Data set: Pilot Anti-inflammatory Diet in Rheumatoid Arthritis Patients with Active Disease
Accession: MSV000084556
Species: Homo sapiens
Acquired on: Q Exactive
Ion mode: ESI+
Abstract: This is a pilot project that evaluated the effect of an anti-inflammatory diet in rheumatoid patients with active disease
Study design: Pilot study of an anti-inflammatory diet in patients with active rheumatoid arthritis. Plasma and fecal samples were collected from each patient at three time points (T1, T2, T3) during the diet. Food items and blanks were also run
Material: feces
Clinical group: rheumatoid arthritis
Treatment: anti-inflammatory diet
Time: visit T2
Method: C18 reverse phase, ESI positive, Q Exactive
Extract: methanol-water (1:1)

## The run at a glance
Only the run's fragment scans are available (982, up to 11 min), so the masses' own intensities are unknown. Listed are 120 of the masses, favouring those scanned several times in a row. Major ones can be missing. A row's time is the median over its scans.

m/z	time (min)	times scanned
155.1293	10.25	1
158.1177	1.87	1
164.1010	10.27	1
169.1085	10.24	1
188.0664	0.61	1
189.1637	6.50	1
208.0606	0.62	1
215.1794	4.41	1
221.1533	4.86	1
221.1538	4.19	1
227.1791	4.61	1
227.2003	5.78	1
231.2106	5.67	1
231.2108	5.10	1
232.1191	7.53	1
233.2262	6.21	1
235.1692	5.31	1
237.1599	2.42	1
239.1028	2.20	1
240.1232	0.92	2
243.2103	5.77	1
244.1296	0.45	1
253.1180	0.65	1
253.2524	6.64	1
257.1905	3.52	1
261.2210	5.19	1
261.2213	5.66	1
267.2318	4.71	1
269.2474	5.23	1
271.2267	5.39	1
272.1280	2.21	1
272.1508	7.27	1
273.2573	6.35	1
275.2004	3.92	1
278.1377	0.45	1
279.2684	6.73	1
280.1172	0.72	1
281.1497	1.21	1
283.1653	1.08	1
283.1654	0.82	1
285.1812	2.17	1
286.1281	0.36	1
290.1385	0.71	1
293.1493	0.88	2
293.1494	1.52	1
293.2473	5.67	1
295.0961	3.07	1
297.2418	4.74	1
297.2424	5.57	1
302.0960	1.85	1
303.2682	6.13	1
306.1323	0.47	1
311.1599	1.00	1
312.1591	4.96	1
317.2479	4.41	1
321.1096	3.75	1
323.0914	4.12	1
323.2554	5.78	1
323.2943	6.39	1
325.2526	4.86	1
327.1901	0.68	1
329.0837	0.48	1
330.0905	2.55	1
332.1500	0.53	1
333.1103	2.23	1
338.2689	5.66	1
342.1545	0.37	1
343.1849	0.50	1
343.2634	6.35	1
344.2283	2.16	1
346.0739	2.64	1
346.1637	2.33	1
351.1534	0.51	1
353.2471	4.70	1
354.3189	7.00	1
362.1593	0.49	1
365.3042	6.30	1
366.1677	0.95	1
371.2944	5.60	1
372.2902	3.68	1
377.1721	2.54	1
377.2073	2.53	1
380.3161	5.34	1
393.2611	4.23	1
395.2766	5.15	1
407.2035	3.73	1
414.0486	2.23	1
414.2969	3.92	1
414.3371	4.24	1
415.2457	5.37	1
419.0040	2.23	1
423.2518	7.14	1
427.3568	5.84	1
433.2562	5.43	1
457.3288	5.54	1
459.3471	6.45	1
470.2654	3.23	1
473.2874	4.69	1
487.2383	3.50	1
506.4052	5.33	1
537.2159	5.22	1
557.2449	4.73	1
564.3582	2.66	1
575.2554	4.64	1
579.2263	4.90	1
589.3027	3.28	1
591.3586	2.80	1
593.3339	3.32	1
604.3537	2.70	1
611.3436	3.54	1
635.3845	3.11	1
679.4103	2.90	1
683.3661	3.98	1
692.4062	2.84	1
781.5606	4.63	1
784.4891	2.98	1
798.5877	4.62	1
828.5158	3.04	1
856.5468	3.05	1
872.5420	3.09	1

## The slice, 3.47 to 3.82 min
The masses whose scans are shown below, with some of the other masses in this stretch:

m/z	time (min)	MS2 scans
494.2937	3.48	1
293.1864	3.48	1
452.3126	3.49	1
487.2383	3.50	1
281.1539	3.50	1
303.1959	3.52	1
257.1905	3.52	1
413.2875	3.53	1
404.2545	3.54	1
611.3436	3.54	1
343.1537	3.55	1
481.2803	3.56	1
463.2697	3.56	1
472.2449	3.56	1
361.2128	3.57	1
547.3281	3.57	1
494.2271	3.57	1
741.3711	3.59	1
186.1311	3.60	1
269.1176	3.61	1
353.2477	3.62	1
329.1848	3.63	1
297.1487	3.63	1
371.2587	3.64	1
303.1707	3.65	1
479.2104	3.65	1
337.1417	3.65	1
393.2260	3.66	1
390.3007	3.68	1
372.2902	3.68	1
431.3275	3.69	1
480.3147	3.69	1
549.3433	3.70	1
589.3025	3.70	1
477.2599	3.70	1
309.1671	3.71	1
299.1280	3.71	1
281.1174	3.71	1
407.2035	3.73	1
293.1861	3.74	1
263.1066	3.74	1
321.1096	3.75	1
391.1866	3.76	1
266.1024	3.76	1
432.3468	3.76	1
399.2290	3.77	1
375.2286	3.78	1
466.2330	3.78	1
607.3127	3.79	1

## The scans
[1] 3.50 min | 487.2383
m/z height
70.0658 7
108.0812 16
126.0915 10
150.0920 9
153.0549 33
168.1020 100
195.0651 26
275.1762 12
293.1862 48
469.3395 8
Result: By mass alone: 153.0549 C8H9O3+, 150.0920 C9H12NO+, 126.0915 C7H12NO+, 108.0812 C7H10N+, 70.0658 C4H8N+. No confident formula. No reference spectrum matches.

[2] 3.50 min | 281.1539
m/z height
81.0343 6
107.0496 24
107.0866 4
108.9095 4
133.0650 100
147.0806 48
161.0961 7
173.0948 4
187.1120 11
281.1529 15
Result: Ion formula C19H21O2+; adduct and structure open. (p = 1.00).
Peak formulas, by exact mass:
81.0343: C5H5O+
107.0496: C7H7O+
133.0650: C9H9O+
147.0806: C10H11O+
161.0961: C11H13O+
187.1120: C13H15O+ (loss of C6H6O)
281.1529: precursor

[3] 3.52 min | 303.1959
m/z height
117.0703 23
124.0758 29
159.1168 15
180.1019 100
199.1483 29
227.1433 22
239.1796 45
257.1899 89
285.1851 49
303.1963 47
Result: Ion formula C19H27O3+; adduct and structure open. (p = 1.00).
Peak formulas, by exact mass:
117.0703: C9H9+
159.1168: C12H15+
199.1483: C15H19+
227.1433: C16H19O+ (loss of C3H8O2)
239.1796: C18H23+ (loss of CH2O2 + H2O)
257.1899: C18H25O+ (loss of CH2O2)
285.1851: C19H25O2+ (loss of H2O)
303.1963: precursor

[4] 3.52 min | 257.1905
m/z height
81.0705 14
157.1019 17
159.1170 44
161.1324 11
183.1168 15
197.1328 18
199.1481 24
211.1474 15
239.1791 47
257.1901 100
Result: Ion formula C18H25O+; adduct and structure open. (p = 1.00).
Peak formulas, by exact mass:
81.0705: C6H9+
157.1019: C12H13+
159.1170: C12H15+ (loss of C6H10O)
161.1324: C12H17+ (loss of C6H8O)
183.1168: C14H15+ (loss of C4H10O)
197.1328: C15H17+ (loss of C3H8O)
199.1481: C15H19+ (loss of C3H6O)
239.1791: C18H23+ (loss of H2O)
257.1901: precursor

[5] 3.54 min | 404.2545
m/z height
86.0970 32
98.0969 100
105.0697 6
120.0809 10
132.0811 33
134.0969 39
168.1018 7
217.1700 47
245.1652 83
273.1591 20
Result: Ranked ion formulas (unconfirmed): C22H34N3O4+, score 0.80. If right, neutral C22H33N3O4, [M+H]+. If C22H34N3O4+: fragment formulas: 245.1652 C15H21N2O+, 217.1700 C14H21N2+, 168.1018 C9H14NO2+, 134.0969 C9H12N+, 132.0811 C9H10N+, 120.0809 C8H10N+, 105.0697 C8H9+, 98.0969 C6H12N+, 86.0970 C5H12N+. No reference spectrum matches.

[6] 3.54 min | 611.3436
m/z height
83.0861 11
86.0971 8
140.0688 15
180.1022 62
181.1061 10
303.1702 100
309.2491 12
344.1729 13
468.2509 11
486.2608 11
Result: C33H47N4O7+; most likely C33H46N4O7 as [M+H]+. No structure assigned. (p = 0.82). Class: Tetrapyrroles and derivatives. This scan alone may not settle the call.
Peak formulas, by exact mass:
83.0861: C6H11+
86.0971: C5H12N+
140.0688: C5H8N4O+•
180.1022: C10H14NO2+
303.1702: C17H23N2O3+
344.1729: C19H24N2O4+•
468.2509: C26H34N3O5+
486.2608: C26H36N3O6+

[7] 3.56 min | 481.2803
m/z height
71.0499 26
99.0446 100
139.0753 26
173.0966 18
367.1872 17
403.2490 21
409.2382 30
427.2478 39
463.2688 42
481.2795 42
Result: Best ion formula, uncertain: C26H41O8+. (p = 0.84).
Peak formulas, by exact mass:
71.0499: C4H7O+
99.0446: C5H7O2+
139.0753: C8H11O2+
173.0966: C12H13O+
403.2490: C24H35O5+ (loss of C2H6O3)
409.2382: C26H33O4+
427.2478: C26H35O5+ (loss of 3 H2O)
463.2688: C26H39O7+ (loss of H2O)
481.2795: precursor

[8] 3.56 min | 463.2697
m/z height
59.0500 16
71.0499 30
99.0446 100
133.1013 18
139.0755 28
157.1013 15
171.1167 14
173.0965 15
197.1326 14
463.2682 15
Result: Ion formula C26H39O7+; adduct and structure open. (p = 1.00).
Peak formulas, by exact mass:
59.0500: C3H7O+
71.0499: C4H7O+
99.0446: C5H7O2+
133.1013: C10H13+
139.0755: C8H11O2+
157.1013: C12H13+
171.1167: C13H15+
173.0965: C12H13O+
197.1326: C15H17+
463.2682: precursor

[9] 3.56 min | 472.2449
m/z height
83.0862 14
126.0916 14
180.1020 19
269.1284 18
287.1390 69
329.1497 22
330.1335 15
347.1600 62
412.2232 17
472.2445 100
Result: C25H34N3O6+; most likely C25H33N3O6 as [M+H]+. No structure assigned. (p = 0.91). Class: Tetrapyrroles and derivatives.
Peak formulas, by exact mass:
83.0862: C6H11+
126.0916: C7H12NO+
180.1020: C10H14NO2+
269.1284: C16H17N2O2+
287.1390: C16H19N2O3+
329.1497: C18H21N2O4+
330.1335: C18H20NO5+
347.1600: C18H23N2O5+
412.2232: C23H30N3O4+ (loss of C2H4O2)
472.2445: precursor

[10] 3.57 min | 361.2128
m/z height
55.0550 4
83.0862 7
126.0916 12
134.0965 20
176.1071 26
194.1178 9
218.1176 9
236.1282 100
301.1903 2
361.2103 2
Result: Ranked ion formulas (unconfirmed): C20H29N2O4+, score 0.65. If right, neutral C20H28N2O4, [M+H]+. If C20H29N2O4+: peaks explained: 236.1282 C13H18NO3+, 218.1176 C13H16NO2+, 194.1178 C11H16NO2+, 176.1071 C11H14NO+, 134.0965 C9H12N+, 126.0916 C7H12NO+, 83.0862 C6H11+. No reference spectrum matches.

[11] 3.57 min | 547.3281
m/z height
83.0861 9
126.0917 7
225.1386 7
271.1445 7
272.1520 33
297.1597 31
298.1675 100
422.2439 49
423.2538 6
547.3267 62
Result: By mass alone: 126.0917 C7H12NO+, 83.0861 C6H11+. Ranked ion formulas (unconfirmed): C32H43N4O4+, score 0.09. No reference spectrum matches.

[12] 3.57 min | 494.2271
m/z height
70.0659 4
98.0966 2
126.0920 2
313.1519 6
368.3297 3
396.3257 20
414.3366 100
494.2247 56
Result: Comes out with scan 9, and together they fit one molecule, C25H33N3O6, as [M+H]+ there and [M+Na]+ here. The ion is then C25H33N3NaO6+.

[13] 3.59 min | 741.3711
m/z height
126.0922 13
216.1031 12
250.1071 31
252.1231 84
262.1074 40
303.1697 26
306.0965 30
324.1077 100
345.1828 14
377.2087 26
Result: By mass alone: 126.0922 C7H12NO+. No confident formula. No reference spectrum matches.

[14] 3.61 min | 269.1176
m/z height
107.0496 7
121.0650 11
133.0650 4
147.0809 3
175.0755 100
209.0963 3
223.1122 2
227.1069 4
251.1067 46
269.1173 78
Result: Ion formula C17H17O3+; adduct and structure open. (p = 1.00).
Chance of each structure:
29% Diphenolic acid, CC(CCC(=O)O)(c1ccc(O)cc1)c1ccc(O)cc1 as [M+H-H2O]+
6% CC(=O)C(=Cc1ccc(O)cc1)Cc1ccc(O)cc1 as [M+H]+
65% none of these
Peak formulas, by exact mass:
107.0496: C7H7O+
121.0650: C8H9O+
175.0755: C11H11O2+ (loss of C6H6O)
251.1067: C17H15O2+ (loss of H2O)
269.1173: precursor

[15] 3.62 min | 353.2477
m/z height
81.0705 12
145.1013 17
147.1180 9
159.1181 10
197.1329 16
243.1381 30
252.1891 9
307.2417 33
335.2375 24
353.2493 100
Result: C24H33O2+; most likely C24H36O4 as [M+H-2H2O]+. No structure assigned. (p = 0.82).
Chance of each structure for C24H36O4 [M+H-2H2O]+:
15% 9(11),(5beta)-Cholenic acid-3alpha-ol-12-one, CC(CCC(=O)O)C1CCC2C3CCC4CC(O)CCC4(C)C3=CC(=O)C12C
85% none of these
Peak formulas, by exact mass:
81.0705: C6H9+
145.1013: C11H13+
147.1180: C11H15+
159.1181: C12H15+
197.1329: C15H17+
243.1381: C16H19O2+
307.2417: C23H31+ (loss of CH2O2)
335.2375: C24H31O+ (loss of H2O)
353.2493: precursor

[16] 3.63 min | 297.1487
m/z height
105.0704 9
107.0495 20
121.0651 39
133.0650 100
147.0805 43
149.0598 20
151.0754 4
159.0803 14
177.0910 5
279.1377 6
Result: Level 3: related to the [M+H-H2O]+ ion of Enterodiol, OCC(Cc1cccc(O)c1)C(CO)Cc1cccc(O)c1, with +C (+12.0000 Da). (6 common, 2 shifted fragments) That gives C19H21O3+. The link is tentative.
Peak formulas, by exact mass:
105.0704: C8H9+
107.0495: C7H7O+
121.0651: C8H9O+
133.0650: C9H9O+
147.0805: C10H11O+
159.0803: C11H11O+
279.1377: C19H19O2+ (loss of H2O)

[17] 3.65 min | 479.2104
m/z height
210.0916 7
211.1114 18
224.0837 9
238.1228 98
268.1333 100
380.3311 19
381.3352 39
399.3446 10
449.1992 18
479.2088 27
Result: C28H32ClN2O3+; most likely C28H31ClN2O3 as [M+H]+. No structure assigned. (p = 0.94). Class: Benzene and substituted derivatives.
Peak formulas, by exact mass:
210.0916: C14H12NO+
211.1114: C15H15O+
224.0837: C12H15ClNO+
238.1228: C16H16NO+
268.1333: C17H18NO2+
449.1992: C27H30ClN2O2+ (loss of CH2O)
479.2088: precursor

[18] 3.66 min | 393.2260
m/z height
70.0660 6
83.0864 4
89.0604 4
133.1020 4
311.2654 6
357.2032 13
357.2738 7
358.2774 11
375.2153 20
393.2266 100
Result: Neutral losses: H2O to 375.2153. By mass alone: 133.1020 C10H13+, 89.0604 C4H9O2+. Possible markers: 89.0604 (polyethylene glycol unit). No confident formula. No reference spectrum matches.

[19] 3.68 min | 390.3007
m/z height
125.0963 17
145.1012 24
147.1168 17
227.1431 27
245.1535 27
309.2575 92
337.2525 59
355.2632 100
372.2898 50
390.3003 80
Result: Ion formula C24H40NO3+; adduct and structure open. (p = 0.98). Class: Steroids and steroid derivatives.
Peak formulas, by exact mass:
125.0963: C8H13O+
145.1012: C11H13+
147.1168: C11H15+
245.1535: C16H21O2+
309.2575: C23H33+
337.2525: C24H33O+ (loss of 2 H2O + NH3)
355.2632: C24H35O2+ (loss of H2O + NH3)
372.2898: C24H38NO2+ (loss of H2O)
390.3003: precursor

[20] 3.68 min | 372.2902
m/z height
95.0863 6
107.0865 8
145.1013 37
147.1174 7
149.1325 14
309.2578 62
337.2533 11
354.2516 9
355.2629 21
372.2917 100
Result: Ion formula C24H38NO2+; adduct and structure open. (p = 0.98). Class: Steroids and steroid derivatives.
Peak formulas, by exact mass:
95.0863: C7H11+
107.0865: C8H11+
145.1013: C11H13+
147.1174: C11H15+
149.1325: C11H17+
309.2578: C23H33+ (loss of CH5NO2)
337.2533: C24H33O+ (loss of H2O + NH3)
355.2629: C24H35O2+ (loss of NH3)
372.2917: precursor

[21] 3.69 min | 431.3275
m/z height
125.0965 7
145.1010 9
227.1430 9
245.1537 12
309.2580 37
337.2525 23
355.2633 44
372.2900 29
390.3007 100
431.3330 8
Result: Best ion formula, uncertain: C26H43N2O3+. Another ion of the same compound would help confirm this. (p = 0.84).
Peak formulas, by exact mass:
125.0965: C8H13O+
145.1010: C11H13+
227.1430: C16H19O+
245.1537: C16H21O2+
309.2580: C23H33+
337.2525: C24H33O+
355.2633: C24H35O2+ (loss of C2H8N2O)
372.2900: C24H38NO2+ (loss of C2H5NO)
390.3007: C24H40NO3+ (loss of C2H3N)
431.3330: precursor

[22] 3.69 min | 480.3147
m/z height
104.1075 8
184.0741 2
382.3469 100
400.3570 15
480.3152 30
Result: Ranked ion formulas (unconfirmed): C27H46NO4S+, score 0.68. If right, neutral C27H45NO4S, [M+H]+. If C27H46NO4S+: fragment formulas: 400.3570 C27H46NO+, 382.3469 C27H44N+, 104.1075 C5H14NO+. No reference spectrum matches.

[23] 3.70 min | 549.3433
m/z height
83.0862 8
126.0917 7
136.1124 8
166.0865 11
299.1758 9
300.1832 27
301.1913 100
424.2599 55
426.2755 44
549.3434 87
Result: C32H45N4O4+; most likely C32H44N4O4 as [M+H]+. No structure assigned. (p = 0.73). Class: Tetrapyrroles and derivatives.
Peak formulas, by exact mass:
83.0862: C6H11+
126.0917: C7H12NO+
136.1124: C9H14N+
166.0865: C9H12NO2+
299.1758: C18H23N2O2+
300.1832: C18H24N2O2+•
301.1913: C18H25N2O2+
424.2599: C25H34N3O3+
426.2755: C25H36N3O3+
549.3434: precursor

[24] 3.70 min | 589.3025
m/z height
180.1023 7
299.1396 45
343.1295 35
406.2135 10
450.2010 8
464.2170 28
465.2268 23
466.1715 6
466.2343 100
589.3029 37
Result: C33H41N4O6+; most likely C33H40N4O6 as [M+H]+. No structure assigned. (p = 0.93). Class: Tetrapyrroles and derivatives.
Chance of each structure for C33H40N4O6 [M+H]+:
12% CC=C1C(=CC2=NC(=Cc3[nH]c(CC4NC(=O)C(CC)=C4C)c(C)c3CCC(=O)O)C(CCC(=O)O)=C2C)NC(=O)C1C (in silico)
88% none of these
Peak formulas, by exact mass:
180.1023: C10H14NO2+
299.1396: C17H19N2O3+
343.1295: C18H19N2O5+
406.2135: C24H28N3O3+
466.2343: C26H32N3O5+
589.3029: precursor

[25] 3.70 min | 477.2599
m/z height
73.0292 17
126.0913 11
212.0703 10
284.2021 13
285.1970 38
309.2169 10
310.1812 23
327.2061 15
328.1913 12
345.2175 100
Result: C25H37N2O7+; most likely C25H36N2O7 as [M+H]+. No structure assigned. (p = 0.84).
Peak formulas, by exact mass:
73.0292: C3H5O2+
126.0913: C7H12NO+
212.0703: C13H10NO2+
284.2021: C19H26NO+
285.1970: C18H25N2O+
309.2169: C17H29N2O3+
310.1812: C20H24NO2+
327.2061: C17H29NO5+•
328.1913: C20H26NO3+
345.2175: C20H29N2O3+

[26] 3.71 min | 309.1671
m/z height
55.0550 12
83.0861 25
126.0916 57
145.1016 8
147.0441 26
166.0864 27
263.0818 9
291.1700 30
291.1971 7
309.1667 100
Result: By mass alone: 145.1016 C11H13+, 126.0916 C7H12NO+, 83.0861 C6H11+, 55.0550 C4H7+. No confident formula. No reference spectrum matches.

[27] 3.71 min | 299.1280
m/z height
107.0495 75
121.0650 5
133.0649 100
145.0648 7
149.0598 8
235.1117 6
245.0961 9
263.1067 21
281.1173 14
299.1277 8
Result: C18H18O4, seen as [M+H]+. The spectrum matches Enterolactone, O=C1OCC(Cc2cccc(O)c2)C1Cc1cccc(O)c1 (MSI level 2). Class: Lignans, neolignans and related compounds / Furanoid lignans.
Peak formulas, by exact mass:
107.0495: C7H7O+ from *Cc1cccc(O)c1
121.0650: C8H9O+
133.0649: C9H9O+
145.0648: C10H9O+
149.0598: C9H9O2+
235.1117: C17H15O+ (loss of CH2O2 + H2O)
245.0961: C18H13O+ (loss of 3 H2O)
263.1067: C18H15O2+ (loss of 2 H2O)
281.1173: C18H17O3+ (loss of H2O)
299.1277: precursor

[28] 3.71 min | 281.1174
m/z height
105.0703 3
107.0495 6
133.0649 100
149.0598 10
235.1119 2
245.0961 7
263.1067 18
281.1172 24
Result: Comes out with scan 27, and together they fit one molecule, C18H18O4, as [M+H]+ there and [M+H-H2O]+ here. So this ion is probably C18H17O3+.
Peak formulas, by exact mass:
107.0495: C7H7O+
133.0649: C9H9O+
149.0598: C9H9O2+
245.0961: C18H13O+ (loss of 2 H2O)
263.1067: C18H15O2+ (loss of H2O)
281.1172: precursor

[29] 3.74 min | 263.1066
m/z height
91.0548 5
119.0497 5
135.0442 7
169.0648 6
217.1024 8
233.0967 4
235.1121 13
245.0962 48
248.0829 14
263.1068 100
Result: Appears at about the same time as scan 27, and together they fit one molecule, C18H18O4, as [M+H]+ there and [M+H-2H2O]+ here. The ion is then C18H15O2+.
Peak formulas, by exact mass:
91.0548: C7H7+
119.0497: C8H7O+
135.0442: C8H7O2+
169.0648: C12H9O+ (loss of C6H6O)
217.1024: C17H13+ (loss of CH2O2)
233.0967: C17H13O+ (loss of CH2O)
235.1121: C17H15O+ (loss of CO)
245.0962: C18H13O+ (loss of H2O)
248.0829: C17H12O2+•
263.1068: precursor

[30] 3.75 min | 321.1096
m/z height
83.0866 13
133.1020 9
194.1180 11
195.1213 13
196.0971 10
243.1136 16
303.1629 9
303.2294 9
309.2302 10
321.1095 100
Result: Comes out with scan 27, and together they fit one molecule, C18H18O4, as [M+H]+ there and [M+Na]+ here. The ion is then C18H18NaO4+.

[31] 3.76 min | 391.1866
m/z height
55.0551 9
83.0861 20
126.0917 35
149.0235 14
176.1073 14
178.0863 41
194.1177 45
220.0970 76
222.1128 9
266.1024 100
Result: Best ion formula, uncertain: C20H27N2O6+. (p = 0.79).
Peak formulas, by exact mass:
55.0551: C4H7+
83.0861: C6H11+
126.0917: C7H12NO+
149.0235: C8H5O3+
176.1073: C11H14NO+
178.0863: C10H12NO2+
194.1177: C11H16NO2+
220.0970: C12H14NO3+
222.1128: C12H16NO3+
266.1024: C13H16NO5+

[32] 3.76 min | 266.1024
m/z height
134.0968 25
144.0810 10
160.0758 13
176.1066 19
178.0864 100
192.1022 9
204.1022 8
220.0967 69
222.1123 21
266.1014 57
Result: Ion formula C13H16NO5+; adduct and structure open. (p = 0.99).
Peak formulas, by exact mass:
134.0968: C9H12N+
144.0810: C10H10N+
160.0758: C10H10NO+
176.1066: C11H14NO+ (loss of C2H2O4)
178.0864: C10H12NO2+ (loss of C3H4O3)
192.1022: C11H14NO2+ (loss of C2H2O3)
204.1022: C12H14NO2+ (loss of CH2O3)
220.0967: C12H14NO3+ (loss of CH2O2)
222.1123: C12H16NO3+ (loss of CO2)
266.1014: precursor

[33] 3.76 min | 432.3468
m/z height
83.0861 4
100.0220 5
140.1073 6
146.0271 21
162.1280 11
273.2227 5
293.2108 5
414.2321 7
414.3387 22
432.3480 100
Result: C27H46NO3+; most likely C27H45NO3 as [M+H]+. No structure assigned. (p = 0.90). Class: Steroids and steroid derivatives.
Chance of each structure for C27H45NO3 [M+H]+:
6% CC1CNC2C(C)C3C(CC4C5CCC6CC(O)CCC6(C)C5CCC43C)OC2(O)C1
6% Peimine, CC1CCC2N(C1)CC1C3CC4C(CC(O)C5CC(O)CCC54C)C3CCC1C2(C)O
88% none of these
Peak formulas, by exact mass:
83.0861: C6H11+
140.1073: C8H14NO+
162.1280: C11H16N+
273.2227: C19H29O+
293.2108: C18H29O3+
414.3387: C27H44NO2+ (loss of H2O)
432.3480: precursor

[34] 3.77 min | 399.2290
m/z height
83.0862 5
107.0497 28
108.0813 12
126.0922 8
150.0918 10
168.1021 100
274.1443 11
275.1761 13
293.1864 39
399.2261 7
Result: C23H31N2O4+; most likely C23H30N2O4 as [M+H]+. No structure assigned. (p = 0.82).
Peak formulas, by exact mass:
83.0862: C6H11+
107.0497: C7H7O+
108.0813: C7H10N+
126.0922: C7H12NO+
150.0918: C9H12NO+
168.1021: C9H14NO2+
274.1443: C16H20NO3+
275.1761: C16H23N2O2+
293.1864: C16H25N2O3+
399.2261: precursor

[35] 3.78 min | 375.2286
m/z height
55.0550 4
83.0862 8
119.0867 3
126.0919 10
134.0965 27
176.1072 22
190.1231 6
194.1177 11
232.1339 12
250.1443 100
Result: By mass alone: 134.0965 C9H12N+, 126.0919 C7H12NO+, 83.0862 C6H11+. Ranked ion formulas (unconfirmed): C21H31N2O4+, score 0.30. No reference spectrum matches.

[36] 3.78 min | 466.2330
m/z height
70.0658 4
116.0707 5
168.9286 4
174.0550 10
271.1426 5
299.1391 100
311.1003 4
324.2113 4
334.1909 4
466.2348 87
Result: Ion formula C26H32N3O5+; adduct and structure open. (p = 0.93).
Peak formulas, by exact mass:
70.0658: C4H8N+
116.0707: C5H10NO2+
174.0550: C10H8NO2+
299.1391: C17H19N2O3+
334.1909: C21H24N3O+
466.2348: precursor

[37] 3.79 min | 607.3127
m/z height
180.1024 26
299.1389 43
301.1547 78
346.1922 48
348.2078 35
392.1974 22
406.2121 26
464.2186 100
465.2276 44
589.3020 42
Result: C33H43N4O7+; most likely C33H42N4O7 as [M+H]+. No structure assigned. (p = 0.92). Class: Tetrapyrroles and derivatives.
Peak formulas, by exact mass:
180.1024: C10H14NO2+
299.1389: C17H19N2O3+
301.1547: C17H21N2O3+
346.1922: C22H24N3O+
348.2078: C22H26N3O+
392.1974: C23H26N3O3+
406.2121: C24H28N3O3+
464.2186: C26H30N3O5+
465.2276: C28H33O6+
589.3020: C33H41N4O6+ (loss of H2O)

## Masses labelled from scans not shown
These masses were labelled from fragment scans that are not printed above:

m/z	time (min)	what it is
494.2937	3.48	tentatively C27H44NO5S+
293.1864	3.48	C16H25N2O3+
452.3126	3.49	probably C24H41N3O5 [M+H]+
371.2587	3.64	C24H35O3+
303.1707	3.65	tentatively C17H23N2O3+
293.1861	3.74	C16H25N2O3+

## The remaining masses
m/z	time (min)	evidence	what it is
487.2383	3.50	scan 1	unknown
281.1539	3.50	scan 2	C19H21O2+
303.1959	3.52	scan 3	C19H27O3+
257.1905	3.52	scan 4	C18H25O+
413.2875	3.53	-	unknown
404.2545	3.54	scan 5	unknown
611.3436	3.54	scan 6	probably C33H46N4O7 [M+H]+
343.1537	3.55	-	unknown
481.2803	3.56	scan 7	tentatively C26H41O8+
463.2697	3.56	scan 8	C26H39O7+
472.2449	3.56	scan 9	probably C25H33N3O6 [M+H]+
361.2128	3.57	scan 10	unknown
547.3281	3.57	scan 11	unknown
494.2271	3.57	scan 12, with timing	probably [M+Na]+ of the molecule that gives 472.2449 (C25H33N3O6)
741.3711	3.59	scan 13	unknown
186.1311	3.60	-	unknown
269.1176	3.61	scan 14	C17H17O3+
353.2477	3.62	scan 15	probably C24H36O4 [M+H-2H2O]+
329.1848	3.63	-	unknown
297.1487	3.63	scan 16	C19H21O3+
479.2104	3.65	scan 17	probably C28H31ClN2O3 [M+H]+
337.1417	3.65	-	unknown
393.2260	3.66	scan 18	unknown
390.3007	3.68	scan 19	C24H40NO3+
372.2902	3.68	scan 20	C24H38NO2+
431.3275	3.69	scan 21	tentatively C26H43N2O3+
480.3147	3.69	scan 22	unknown
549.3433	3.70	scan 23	probably C32H44N4O4 [M+H]+
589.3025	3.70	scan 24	probably C33H40N4O6 [M+H]+
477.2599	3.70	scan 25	probably C25H36N2O7 [M+H]+
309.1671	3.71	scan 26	unknown
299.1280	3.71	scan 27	putatively Enterolactone, C18H18O4 [M+H]+
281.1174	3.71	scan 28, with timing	probably [M+H-H2O]+ of the molecule that gives 299.1280 (putatively Enterolactone)
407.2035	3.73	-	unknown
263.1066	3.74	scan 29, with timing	probably [M+H-2H2O]+ of the molecule that gives 299.1280 (putatively Enterolactone)
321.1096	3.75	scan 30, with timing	probably [M+Na]+ of the molecule that gives 299.1280 (putatively Enterolactone)
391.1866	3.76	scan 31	tentatively C20H27N2O6+
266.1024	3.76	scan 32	C13H16NO5+
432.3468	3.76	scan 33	probably C27H45NO3 [M+H]+
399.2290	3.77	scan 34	probably C23H30N2O4 [M+H]+
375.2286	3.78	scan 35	unknown
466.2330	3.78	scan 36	C26H32N3O5+
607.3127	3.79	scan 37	probably C33H42N4O7 [M+H]+

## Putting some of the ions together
- At 3.56 min, 2 masses probably come from one molecule, C25H33N3O6: 472.2449 [M+H]+ and 494.2271 [M+Na]+.
- At 3.71 min, 4 masses probably come from one molecule, putatively Enterolactone (C18H18O4): 299.1280 [M+H]+, 321.1096 [M+Na]+, 281.1174 [M+H-H2O]+ and 263.1066 [M+H-2H2O]+.